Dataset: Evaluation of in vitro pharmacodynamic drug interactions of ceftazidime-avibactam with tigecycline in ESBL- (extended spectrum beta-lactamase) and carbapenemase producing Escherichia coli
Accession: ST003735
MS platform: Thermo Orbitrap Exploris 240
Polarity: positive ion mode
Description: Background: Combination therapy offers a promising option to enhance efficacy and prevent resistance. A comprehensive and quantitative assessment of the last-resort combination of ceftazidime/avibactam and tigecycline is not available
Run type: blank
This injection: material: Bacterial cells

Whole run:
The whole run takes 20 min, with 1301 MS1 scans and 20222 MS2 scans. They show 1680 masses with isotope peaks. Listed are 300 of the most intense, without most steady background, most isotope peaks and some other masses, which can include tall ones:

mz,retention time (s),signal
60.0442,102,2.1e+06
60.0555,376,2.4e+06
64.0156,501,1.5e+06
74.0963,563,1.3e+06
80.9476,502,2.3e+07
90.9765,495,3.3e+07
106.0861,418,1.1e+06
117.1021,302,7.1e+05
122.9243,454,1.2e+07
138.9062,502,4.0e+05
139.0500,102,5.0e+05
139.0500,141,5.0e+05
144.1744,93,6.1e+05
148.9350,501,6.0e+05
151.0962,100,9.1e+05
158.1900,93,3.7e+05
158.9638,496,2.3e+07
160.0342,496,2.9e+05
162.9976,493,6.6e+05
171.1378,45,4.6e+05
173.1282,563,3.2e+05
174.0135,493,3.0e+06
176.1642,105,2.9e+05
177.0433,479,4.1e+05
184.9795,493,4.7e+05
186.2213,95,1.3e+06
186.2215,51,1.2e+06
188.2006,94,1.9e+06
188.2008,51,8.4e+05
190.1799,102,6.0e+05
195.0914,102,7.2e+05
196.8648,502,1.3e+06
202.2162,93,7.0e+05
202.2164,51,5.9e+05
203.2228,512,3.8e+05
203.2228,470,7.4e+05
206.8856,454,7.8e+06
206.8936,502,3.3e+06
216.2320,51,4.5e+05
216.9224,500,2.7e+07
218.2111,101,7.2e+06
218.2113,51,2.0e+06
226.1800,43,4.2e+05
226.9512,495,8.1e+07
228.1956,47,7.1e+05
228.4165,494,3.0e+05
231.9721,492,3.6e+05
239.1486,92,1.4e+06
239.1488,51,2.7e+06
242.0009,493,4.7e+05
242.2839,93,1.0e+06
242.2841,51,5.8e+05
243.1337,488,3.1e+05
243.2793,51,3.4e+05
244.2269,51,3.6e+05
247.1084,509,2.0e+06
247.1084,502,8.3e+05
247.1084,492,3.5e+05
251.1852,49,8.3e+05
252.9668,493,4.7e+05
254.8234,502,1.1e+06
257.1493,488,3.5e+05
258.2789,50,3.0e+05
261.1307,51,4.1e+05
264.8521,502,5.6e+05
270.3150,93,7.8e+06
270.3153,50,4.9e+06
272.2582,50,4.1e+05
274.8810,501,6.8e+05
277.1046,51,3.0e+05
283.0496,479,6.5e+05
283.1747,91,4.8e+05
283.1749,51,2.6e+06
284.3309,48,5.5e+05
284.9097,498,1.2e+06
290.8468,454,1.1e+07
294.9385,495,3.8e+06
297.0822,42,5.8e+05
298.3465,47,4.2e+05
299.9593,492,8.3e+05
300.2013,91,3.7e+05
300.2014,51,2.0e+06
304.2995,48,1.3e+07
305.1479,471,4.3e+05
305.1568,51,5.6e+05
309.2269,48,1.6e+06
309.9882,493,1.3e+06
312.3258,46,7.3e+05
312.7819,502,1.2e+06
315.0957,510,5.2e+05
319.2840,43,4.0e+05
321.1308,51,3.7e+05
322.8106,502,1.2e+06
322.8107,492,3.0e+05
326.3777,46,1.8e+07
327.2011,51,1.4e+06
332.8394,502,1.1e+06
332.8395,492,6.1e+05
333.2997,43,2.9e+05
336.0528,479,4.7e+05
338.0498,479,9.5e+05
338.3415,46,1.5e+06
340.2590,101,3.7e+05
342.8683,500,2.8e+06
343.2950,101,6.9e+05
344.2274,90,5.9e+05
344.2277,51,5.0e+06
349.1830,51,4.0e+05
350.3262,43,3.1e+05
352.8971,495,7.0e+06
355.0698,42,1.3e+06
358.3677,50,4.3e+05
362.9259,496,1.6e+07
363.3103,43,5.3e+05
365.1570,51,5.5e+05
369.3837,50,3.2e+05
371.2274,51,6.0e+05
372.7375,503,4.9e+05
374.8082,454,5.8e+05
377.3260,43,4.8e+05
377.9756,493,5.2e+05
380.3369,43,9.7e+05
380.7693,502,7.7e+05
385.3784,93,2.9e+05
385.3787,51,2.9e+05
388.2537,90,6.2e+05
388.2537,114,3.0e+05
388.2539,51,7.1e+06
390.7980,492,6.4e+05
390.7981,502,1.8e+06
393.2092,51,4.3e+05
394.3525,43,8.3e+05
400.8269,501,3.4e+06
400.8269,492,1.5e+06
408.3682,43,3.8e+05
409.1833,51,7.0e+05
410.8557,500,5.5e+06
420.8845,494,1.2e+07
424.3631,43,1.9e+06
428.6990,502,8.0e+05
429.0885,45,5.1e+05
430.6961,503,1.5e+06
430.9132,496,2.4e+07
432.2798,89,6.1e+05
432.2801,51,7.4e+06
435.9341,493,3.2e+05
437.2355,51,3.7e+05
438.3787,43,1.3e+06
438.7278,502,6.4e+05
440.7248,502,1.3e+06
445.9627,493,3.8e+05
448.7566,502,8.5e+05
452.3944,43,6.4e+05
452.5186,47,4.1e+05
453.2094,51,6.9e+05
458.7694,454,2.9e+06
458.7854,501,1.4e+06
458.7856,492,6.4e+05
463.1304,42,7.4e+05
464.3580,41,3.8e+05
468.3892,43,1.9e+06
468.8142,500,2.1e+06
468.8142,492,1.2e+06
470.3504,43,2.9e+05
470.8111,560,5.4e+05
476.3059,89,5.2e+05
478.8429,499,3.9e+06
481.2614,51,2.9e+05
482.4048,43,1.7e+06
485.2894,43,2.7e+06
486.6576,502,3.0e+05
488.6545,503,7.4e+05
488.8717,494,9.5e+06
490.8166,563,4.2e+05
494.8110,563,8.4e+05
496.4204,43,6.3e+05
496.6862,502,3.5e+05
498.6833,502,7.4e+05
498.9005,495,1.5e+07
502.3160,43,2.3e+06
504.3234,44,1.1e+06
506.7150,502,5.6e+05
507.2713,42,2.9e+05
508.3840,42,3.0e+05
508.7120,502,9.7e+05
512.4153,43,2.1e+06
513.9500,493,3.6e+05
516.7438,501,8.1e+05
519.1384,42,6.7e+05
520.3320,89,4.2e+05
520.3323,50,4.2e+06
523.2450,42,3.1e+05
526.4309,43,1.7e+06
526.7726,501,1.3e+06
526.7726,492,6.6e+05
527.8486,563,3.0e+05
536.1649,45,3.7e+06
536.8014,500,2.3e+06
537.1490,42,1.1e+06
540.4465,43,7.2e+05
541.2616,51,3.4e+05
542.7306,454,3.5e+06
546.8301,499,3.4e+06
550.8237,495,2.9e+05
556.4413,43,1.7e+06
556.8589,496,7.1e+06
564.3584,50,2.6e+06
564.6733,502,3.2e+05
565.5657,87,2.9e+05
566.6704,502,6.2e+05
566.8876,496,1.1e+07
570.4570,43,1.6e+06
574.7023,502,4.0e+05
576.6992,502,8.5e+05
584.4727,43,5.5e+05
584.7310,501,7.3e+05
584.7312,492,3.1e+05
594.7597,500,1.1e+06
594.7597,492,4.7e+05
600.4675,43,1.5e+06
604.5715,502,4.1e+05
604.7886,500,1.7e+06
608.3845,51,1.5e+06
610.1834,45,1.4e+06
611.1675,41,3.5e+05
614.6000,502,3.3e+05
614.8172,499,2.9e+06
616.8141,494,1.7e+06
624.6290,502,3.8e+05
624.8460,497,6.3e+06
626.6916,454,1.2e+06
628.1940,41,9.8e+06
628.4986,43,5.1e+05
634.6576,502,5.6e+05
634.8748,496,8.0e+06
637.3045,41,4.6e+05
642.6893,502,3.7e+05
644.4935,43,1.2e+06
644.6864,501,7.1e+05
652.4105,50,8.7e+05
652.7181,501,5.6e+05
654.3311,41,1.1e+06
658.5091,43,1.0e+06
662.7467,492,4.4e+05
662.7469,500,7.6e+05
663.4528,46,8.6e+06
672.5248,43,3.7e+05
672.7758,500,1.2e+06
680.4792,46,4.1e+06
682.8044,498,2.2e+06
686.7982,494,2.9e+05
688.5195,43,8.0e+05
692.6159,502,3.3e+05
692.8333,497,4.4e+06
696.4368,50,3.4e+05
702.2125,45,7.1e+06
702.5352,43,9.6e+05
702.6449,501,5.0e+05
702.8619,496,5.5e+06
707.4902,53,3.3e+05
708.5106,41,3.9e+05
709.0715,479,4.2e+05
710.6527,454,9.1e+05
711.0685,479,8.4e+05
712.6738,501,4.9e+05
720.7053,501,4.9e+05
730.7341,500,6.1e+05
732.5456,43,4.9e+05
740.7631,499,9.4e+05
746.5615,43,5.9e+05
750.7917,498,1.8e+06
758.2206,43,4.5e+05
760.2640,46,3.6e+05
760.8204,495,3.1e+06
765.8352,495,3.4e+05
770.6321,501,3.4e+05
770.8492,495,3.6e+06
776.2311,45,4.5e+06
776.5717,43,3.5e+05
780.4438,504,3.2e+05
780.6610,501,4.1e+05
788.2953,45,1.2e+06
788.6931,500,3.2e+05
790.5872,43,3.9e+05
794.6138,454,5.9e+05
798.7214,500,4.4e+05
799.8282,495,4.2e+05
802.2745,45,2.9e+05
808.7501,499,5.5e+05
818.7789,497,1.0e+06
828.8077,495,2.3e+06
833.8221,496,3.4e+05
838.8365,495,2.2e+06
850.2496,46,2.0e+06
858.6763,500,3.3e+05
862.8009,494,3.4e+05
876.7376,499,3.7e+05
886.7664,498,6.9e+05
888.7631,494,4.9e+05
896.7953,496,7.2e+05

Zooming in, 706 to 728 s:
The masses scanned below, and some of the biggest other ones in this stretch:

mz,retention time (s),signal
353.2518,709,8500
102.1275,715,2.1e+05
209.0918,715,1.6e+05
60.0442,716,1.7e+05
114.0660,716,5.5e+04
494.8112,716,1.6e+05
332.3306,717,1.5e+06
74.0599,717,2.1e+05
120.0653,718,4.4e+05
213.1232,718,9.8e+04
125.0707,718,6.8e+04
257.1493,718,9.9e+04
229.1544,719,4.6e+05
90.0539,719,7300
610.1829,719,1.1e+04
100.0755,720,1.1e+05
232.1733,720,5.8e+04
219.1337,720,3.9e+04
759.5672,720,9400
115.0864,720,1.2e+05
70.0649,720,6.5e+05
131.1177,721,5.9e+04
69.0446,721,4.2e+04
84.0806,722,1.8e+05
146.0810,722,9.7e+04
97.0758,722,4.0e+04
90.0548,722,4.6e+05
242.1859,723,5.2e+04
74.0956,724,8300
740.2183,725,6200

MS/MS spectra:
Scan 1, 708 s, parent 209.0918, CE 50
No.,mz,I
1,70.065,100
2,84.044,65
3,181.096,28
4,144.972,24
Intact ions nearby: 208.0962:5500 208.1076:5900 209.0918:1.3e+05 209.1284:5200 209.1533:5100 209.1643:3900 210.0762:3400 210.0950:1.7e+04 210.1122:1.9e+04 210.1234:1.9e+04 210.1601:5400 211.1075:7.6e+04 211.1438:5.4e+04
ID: The ion is C10H13N2O3+. (p = 0.99). Likely class: Carboxylic acids and derivatives.
Peak assignments: 70.065: C4H8N+ | 84.044: C4H6NO+ | 181.096: C9H13N2O2+

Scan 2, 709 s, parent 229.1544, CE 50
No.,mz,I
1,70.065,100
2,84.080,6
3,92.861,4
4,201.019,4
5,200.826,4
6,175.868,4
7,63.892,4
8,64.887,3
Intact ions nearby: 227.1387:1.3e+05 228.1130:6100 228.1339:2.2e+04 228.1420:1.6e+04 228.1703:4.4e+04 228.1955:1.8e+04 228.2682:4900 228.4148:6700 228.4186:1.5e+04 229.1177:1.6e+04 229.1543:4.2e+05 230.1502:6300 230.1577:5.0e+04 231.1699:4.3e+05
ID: The ion is C11H21N2O3+. (p = 0.96).
Peak assignments: 70.065: C4H8N+ | 84.080: C5H10N+

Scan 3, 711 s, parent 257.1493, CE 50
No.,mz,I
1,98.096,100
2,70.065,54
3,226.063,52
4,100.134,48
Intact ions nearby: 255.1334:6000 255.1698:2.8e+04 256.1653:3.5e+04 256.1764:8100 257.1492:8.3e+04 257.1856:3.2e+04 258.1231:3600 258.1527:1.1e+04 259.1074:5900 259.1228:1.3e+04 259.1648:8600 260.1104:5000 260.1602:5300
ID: Best ion formula, uncertain: C12H21N2O4+. (p = 0.64).
Peak assignments: 70.065: C4H8N+ | 98.096: C6H12N+

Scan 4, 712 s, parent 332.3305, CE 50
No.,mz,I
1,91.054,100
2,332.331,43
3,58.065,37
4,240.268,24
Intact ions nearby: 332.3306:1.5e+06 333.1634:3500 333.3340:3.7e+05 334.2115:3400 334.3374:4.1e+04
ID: The ion is C23H42N+. (p = 1.00). Likely class: Benzene and substituted derivatives.
Peak assignments: 58.065: C3H8N+ | 91.054: C7H7+ | 240.268: C16H34N+ | 332.331: precursor

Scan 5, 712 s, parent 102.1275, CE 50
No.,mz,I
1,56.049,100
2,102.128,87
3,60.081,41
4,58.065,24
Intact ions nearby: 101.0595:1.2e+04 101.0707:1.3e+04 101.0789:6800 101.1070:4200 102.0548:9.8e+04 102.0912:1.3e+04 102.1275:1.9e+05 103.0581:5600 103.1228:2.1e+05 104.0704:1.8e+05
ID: Likely formula C6H15N ([M+H]+, ion C6H16N+).

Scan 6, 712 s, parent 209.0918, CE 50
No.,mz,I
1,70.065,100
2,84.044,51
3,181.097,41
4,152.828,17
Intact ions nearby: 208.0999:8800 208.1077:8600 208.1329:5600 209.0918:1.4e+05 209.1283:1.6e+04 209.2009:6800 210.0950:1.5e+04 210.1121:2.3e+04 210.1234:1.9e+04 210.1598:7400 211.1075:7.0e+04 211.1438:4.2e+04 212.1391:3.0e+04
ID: The ion is C10H13N2O3+. (p = 1.00). Likely class: Carboxylic acids and derivatives.
Structure candidates, most likely first: 1,7-diazatricyclo[7.3.0.03,7]dodecane-2,6,8-trione, O=C1C2CCC(=O)N2C(=O)C2CCCN12 as [M+H]+ 0.21 | Cyclo(Pro-Glu), O=C(O)CCC1NC(=O)C2CCCN2C1=O as [M+H-H2O]+ 0.10 | PyroGlu-Pro, O=C1CCC(C(=O)N2CCCC2C(=O)O)N1 as [M+H-H2O]+ 0.06 | not listed 0.63
Peak assignments: 70.065: C4H8N+ | 84.044: C4H6NO+ | 181.097: C9H13N2O2+

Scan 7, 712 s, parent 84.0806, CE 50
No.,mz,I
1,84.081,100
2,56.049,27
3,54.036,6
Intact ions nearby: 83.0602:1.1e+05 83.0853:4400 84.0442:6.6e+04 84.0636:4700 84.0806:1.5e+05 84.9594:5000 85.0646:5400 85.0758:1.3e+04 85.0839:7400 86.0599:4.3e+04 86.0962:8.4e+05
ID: Likely formula C5H9N ([M+H]+, ion C5H10N+). A better scan would help confirm this. (p = 0.79).
Structure candidates for C5H9N [M+H]+, most likely first: 2-Methylbutyronitrile, CCC(C)C#N 0.13 | 1-methyl-1-azaspiro[2.2]pentane, CN1CC12CC2 0.03 | not listed 0.84
Peak assignments: 56.049: C3H6N+ | 84.081: precursor

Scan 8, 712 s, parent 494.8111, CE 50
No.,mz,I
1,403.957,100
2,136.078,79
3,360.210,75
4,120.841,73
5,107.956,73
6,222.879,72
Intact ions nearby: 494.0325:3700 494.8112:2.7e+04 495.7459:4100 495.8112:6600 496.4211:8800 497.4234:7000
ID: Reads as inorganic or metal-containing ion. (p = 0.65)

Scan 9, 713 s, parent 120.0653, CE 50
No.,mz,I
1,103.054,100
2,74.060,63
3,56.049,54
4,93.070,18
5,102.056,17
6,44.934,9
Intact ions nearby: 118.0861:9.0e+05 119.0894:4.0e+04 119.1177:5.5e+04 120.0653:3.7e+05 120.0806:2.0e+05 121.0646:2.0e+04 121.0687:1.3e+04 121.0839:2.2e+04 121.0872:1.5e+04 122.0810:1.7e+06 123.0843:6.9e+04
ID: The ion is C4H10NO3+. (p = 1.00). Likely class: Carboxylic acids and derivatives.
Peak assignments: 56.049: C3H6N+ | 74.060: C3H8NO+ | 102.056: C4H8NO2+

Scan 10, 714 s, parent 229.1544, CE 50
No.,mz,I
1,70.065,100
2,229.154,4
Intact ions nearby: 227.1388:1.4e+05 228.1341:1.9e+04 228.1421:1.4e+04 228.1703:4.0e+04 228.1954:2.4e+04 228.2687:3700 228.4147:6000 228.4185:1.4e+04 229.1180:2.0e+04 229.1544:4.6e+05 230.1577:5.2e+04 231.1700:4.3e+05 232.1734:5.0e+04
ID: Best ion formula, uncertain: C11H21N2O3+. (p = 0.76).
Peak assignments: 70.065: C4H8N+ | 229.154: precursor

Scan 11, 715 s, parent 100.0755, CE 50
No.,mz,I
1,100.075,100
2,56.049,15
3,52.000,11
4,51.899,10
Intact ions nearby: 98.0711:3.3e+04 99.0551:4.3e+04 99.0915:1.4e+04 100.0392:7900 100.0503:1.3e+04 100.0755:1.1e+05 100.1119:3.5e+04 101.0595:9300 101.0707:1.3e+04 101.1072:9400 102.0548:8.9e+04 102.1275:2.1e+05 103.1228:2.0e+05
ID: The ion is C5H10NO+.

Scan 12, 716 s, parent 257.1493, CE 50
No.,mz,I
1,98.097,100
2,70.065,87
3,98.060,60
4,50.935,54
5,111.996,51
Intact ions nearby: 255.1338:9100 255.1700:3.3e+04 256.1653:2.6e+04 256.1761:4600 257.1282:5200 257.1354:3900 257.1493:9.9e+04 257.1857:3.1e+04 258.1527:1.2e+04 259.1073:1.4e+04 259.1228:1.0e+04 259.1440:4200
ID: Likely formula C12H20N2O4 ([M+H]+, ion C12H21N2O4+). (p = 0.71). Likely class: Carboxylic acids and derivatives. A better scan would help confirm this.
Structure candidates for C12H20N2O4 [M+H]+, most likely first: CCC(C)C(NC(=O)CN1CCCC1=O)C(=O)O 0.09 | CC(C)CC(NC(=O)C1CCCN1C=O)C(=O)O (in silico) 0.05 | CCC(C)C(NC(=O)C1CCCN1C=O)C(=O)O (in silico) 0.05 | CC(C)CC(NC(=O)CN1CCCC1=O)C(=O)O 0.03 | not listed 0.78
Peak assignments: 70.065: C4H8N+ | 98.060: C5H8NO+ | 98.097: C6H12N+

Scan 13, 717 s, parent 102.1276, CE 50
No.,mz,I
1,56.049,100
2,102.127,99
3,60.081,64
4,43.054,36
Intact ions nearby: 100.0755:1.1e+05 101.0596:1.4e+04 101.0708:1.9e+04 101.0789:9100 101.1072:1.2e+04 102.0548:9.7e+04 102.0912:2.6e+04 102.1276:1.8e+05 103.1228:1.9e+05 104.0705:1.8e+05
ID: The ion is C6H16N+. (p = 1.00). Likely class: Organonitrogen compounds.
Peak assignments: 43.054: C3H7+ | 60.081: C3H10N+ | 102.127: precursor

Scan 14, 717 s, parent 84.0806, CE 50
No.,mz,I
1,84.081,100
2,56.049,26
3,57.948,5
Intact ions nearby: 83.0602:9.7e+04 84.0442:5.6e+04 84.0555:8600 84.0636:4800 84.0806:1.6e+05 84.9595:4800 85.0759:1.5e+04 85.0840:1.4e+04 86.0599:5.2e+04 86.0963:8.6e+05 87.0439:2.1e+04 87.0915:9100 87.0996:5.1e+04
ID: Likely formula C5H9N ([M+H]+, ion C5H10N+). A better scan would help confirm this. (p = 0.82).
Structure candidates for C5H9N [M+H]+, most likely first: 2-Methylbutyronitrile, CCC(C)C#N 0.13 | 1-methyl-1-azaspiro[2.2]pentane, CN1CC12CC2 0.03 | not listed 0.84
Peak assignments: 56.049: C3H6N+ | 84.081: precursor

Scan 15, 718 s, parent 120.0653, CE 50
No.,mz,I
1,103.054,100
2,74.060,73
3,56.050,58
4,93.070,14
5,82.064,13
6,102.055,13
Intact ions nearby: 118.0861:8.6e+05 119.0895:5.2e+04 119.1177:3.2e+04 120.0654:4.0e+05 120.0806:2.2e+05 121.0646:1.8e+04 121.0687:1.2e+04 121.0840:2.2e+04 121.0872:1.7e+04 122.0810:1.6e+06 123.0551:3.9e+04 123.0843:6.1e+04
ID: The ion is C4H10NO3+. (p = 1.00). Likely class: Carboxylic acids and derivatives.
Peak assignments: 56.050: C3H6N+ | 74.060: C3H8NO+ | 102.055: C4H8NO2+

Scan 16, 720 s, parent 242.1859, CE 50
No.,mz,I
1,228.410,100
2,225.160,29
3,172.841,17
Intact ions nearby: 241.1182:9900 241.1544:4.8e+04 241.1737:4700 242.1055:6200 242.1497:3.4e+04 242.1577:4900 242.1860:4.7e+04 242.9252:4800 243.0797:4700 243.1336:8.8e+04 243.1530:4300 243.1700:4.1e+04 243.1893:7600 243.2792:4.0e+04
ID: The ion is C12H24N3O2+. A better scan would help confirm this. Much of the strong signal is not assigned to this ion. The spectrum may be mixed.

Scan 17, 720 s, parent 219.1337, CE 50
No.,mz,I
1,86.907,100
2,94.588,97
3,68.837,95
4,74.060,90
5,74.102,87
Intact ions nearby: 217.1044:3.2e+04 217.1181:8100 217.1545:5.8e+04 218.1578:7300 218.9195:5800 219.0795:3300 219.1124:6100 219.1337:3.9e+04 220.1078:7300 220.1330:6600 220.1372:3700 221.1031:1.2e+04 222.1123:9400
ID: The ion is C9H19N2O4+. A better scan would help confirm this. Much of the strong signal is not assigned to this ion.

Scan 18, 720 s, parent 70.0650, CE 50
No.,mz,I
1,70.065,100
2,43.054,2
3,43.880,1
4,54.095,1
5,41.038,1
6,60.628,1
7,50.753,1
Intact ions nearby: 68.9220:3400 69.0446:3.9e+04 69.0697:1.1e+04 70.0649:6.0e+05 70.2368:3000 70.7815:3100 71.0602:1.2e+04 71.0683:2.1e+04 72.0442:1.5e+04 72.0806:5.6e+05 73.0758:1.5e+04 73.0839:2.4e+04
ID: The ion is C4H8N+.

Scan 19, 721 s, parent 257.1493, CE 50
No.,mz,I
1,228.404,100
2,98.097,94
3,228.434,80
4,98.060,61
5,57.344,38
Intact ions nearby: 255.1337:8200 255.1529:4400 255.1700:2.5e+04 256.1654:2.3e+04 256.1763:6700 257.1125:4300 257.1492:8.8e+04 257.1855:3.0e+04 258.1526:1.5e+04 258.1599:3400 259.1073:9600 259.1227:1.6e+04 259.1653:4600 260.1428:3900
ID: Best ion formula, uncertain: C12H21N2O4+. Much of the strong signal is not assigned to this ion.

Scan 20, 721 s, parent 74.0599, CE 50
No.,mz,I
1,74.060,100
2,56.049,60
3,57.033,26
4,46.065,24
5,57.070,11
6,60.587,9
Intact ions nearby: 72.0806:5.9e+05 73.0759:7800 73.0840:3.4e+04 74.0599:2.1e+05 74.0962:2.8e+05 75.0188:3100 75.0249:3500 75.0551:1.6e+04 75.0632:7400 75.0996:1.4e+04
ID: Likely formula C3H7NO ([M+H]+, ion C3H8NO+). (p = 0.88) The spectrum may be mixed.
Structure candidates for C3H7NO [M+H]+, most likely first: Aminoacetone, CC(=O)CN 0.39 | Propanamide, CCC(N)=O 0.09 | 2-aminoprop-2-en-1-ol, C=C(N)CO 0.03 | not listed 0.49
Peak assignments: 46.065: C2H8N+ | 56.049: C3H6N+ | 57.033: C3H5O+ | 74.060: precursor

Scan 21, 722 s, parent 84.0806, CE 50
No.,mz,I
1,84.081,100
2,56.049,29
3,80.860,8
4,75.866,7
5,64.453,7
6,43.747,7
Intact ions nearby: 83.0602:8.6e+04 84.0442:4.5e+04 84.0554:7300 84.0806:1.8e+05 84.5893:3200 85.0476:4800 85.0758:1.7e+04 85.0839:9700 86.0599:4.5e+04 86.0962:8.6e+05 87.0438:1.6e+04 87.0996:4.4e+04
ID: The ion is C5H10N+. A better scan would help confirm this.

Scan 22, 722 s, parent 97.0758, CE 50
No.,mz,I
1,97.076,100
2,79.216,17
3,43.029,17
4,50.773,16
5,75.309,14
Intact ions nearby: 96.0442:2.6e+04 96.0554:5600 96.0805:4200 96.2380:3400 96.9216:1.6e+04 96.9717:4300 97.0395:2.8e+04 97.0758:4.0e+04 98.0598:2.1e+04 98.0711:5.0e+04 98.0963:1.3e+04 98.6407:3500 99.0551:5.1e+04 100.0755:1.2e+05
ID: The ion is C5H9N2+. A better scan would help confirm this. The spectrum may be mixed.

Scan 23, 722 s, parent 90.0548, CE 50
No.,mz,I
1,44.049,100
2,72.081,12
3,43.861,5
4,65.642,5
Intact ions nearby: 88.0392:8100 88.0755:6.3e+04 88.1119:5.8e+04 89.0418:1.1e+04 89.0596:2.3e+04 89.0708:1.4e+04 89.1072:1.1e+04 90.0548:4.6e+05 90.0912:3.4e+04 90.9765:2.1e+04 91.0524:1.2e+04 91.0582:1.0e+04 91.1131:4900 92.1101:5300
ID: Tentatively Alanine, CC(N)C(=O)O (C3H7NO2, [M+H]+). (p = 0.51). Likely class: Carboxylic acids and derivatives.
Structure candidates for C3H7NO2 [M+H]+, most likely first: Alanine, CC(N)C(=O)O 0.51 | Sarcosine, CNCC(=O)O 0.13 | not listed 0.36
Peak assignments: 44.049: C2H6N+

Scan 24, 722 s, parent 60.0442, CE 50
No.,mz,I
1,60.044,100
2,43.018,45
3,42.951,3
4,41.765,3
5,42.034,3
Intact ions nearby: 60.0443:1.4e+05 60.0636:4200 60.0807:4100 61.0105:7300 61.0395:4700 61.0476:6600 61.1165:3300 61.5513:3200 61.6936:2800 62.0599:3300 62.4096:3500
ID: The ion is C2H6NO+. (p = 0.99).
Peak assignments: 42.034: C2H4N+ | 43.018: C2H3O+ | 60.044: precursor

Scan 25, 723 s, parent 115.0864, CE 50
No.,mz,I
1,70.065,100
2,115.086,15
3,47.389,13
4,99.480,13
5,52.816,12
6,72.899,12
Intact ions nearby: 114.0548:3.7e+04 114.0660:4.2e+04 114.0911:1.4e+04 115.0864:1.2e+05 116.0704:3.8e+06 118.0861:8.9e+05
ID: The ion is C5H11N2O+. (p = 0.98). Likely class: Carboxylic acids and derivatives. A better scan would help confirm this.
Structure candidates, most likely first: 3-aminopiperidin-2-one, NC1CCCNC1=O as [M+H]+ 0.31 | Ornithine, NCCCC(N)C(=O)O as [M+H-H2O]+ 0.25 | prolinamide, NC(=O)C1CCCN1 as [M+H]+ 0.06 | not listed 0.38
Peak assignments: 70.065: C4H8N+ | 115.086: precursor

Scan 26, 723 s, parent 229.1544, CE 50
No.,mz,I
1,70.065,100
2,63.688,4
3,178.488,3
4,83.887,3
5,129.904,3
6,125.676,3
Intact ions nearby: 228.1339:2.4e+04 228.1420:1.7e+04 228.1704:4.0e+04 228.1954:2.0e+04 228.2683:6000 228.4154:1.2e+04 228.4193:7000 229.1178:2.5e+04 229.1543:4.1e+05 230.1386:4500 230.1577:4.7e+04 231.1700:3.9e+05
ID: The ion is C11H21N2O3+. (p = 0.94).
Peak assignments: 70.065: C4H8N+

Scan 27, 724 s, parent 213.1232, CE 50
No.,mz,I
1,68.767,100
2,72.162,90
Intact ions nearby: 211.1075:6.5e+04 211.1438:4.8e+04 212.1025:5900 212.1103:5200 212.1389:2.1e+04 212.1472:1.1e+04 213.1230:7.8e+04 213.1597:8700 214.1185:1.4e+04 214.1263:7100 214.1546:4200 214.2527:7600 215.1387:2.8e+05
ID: Best ion formula, uncertain: C10H17N2O3+. A better scan would help confirm this. Much of the strong signal is not assigned to this ion.

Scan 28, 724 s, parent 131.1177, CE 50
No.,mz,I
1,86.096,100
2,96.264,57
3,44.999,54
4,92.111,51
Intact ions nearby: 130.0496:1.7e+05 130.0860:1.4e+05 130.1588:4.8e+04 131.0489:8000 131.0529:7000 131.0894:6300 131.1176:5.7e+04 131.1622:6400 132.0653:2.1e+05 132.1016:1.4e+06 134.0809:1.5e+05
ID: Likely formula C6H14N2O ([M+H]+, ion C6H15N2O+). Much of the strong signal is not assigned to this ion.

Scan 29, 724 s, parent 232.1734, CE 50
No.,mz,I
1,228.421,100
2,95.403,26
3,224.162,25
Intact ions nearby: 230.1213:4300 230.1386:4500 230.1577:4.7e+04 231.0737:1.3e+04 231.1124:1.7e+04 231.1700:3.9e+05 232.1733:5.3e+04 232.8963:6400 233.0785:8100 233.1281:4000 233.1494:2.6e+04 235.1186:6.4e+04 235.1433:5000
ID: Best ion formula, uncertain: C11H23N2O3+. The selected precursor is its M+1 isotope peak.

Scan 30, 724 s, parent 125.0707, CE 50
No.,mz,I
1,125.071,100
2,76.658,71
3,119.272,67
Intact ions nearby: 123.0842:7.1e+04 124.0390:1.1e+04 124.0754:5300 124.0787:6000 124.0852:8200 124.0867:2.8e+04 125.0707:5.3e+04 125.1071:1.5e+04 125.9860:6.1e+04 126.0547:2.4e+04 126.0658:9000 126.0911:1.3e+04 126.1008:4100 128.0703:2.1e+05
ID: Best ion formula, uncertain: C6H9N2O+. Possibly formed in the source.

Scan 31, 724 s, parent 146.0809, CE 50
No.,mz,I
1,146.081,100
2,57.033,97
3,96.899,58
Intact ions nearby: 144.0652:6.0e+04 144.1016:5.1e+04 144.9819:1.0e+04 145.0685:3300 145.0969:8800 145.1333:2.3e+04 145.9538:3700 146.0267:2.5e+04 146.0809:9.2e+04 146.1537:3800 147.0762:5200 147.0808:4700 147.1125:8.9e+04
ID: The ion is C6H12NO3+. A better scan would help confirm this. (p = 0.95).
Peak assignments: 57.033: C3H5O+ | 146.081: precursor

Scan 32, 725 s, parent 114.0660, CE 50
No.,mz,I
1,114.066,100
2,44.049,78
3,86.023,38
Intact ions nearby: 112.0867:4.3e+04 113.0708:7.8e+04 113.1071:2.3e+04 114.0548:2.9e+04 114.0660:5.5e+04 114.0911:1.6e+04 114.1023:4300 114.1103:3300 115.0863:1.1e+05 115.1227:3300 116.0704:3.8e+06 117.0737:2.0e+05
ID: Likely formula C4H7N3O ([M+H]+, ion C4H8N3O+). A better scan would help confirm this. (p = 0.74).
Peak assignments: 44.049: C2H6N+ | 114.066: precursor

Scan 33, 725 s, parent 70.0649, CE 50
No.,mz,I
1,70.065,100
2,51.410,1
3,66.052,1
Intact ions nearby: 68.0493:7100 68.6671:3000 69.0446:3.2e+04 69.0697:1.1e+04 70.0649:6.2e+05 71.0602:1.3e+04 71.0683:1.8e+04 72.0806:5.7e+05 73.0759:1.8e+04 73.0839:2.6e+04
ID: The ion is C4H8N+. A better scan would help confirm this.

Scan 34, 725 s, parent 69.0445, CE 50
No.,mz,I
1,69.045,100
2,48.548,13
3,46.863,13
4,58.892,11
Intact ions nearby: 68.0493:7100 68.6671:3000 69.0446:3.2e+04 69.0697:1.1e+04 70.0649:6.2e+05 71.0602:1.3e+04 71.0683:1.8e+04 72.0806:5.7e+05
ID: The ion is C3H5N2+. Possibly formed in the source.

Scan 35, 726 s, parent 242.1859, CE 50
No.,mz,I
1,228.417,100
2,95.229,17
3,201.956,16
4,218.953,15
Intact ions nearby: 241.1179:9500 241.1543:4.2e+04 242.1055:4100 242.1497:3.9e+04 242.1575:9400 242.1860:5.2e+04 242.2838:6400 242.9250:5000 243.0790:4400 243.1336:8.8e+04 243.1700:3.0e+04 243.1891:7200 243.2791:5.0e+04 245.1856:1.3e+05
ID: The ion is C12H24N3O2+. A better scan would help confirm this. Much of the strong signal is not assigned to this ion. The spectrum may be mixed.

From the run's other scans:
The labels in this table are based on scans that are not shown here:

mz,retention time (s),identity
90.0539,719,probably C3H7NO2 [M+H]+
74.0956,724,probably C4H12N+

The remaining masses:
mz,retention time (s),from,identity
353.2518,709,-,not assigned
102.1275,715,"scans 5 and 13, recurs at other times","probably C6H15N [M+H]+ (perhaps background, or a peak's tail)"
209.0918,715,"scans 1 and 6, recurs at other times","C10H13N2O3+ (perhaps background, or a peak's tail)"
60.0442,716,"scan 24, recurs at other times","C2H6NO+ (perhaps background, or a peak's tail)"
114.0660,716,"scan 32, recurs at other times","probably C4H7N3O [M+H]+ (perhaps background, or a peak's tail)"
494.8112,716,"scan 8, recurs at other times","probably an inorganic or metal-containing ion (perhaps background, or a peak's tail)"
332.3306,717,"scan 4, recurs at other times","C23H42N+ (perhaps background, or a peak's tail)"
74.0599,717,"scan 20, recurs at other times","probably C3H7NO [M+H]+ (the spectrum may be mixed) (perhaps background, or a peak's tail)"
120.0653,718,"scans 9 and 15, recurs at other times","C4H10NO3+ (perhaps background, or a peak's tail)"
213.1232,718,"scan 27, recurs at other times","tentatively C10H17N2O3+ (the spectrum may be mixed) (perhaps background, or a peak's tail)"
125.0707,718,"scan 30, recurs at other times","tentatively C6H9N2O+ (perhaps background, or a peak's tail)"
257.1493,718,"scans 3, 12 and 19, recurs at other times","probably C12H20N2O4 [M+H]+ (perhaps background, or a peak's tail)"
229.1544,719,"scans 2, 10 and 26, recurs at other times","C11H21N2O3+ (perhaps background, or a peak's tail)"
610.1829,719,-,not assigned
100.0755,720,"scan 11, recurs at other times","probably C5H10NO+ (perhaps background, or a peak's tail)"
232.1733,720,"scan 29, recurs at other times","perhaps an isotope peak of C11H23N2O3+ (perhaps background, or a peak's tail)"
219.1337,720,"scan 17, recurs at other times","probably C9H19N2O4+ (the spectrum may be mixed) (perhaps background, or a peak's tail)"
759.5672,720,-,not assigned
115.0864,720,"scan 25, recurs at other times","probably C5H11N2O+ (perhaps background, or a peak's tail)"
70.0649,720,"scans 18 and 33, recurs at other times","probably C4H8N+ (perhaps background, or a peak's tail)"
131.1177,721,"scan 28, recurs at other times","probably C6H14N2O [M+H]+ (the spectrum may be mixed) (perhaps background, or a peak's tail)"
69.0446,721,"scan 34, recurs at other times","probably C3H5N2+ (perhaps background, or a peak's tail)"
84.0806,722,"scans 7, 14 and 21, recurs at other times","probably C5H9N [M+H]+ (perhaps background, or a peak's tail)"
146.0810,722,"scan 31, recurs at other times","probably C6H12NO3+ (perhaps background, or a peak's tail)"
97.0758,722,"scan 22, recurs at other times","probably C5H9N2+ (the spectrum may be mixed) (perhaps background, or a peak's tail)"
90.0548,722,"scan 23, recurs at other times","tentatively Alanine, C3H7NO2 [M+H]+ (perhaps background, or a peak's tail)"
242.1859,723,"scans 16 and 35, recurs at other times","probably C12H24N3O2+ (the spectrum may be mixed) (perhaps background, or a peak's tail)"
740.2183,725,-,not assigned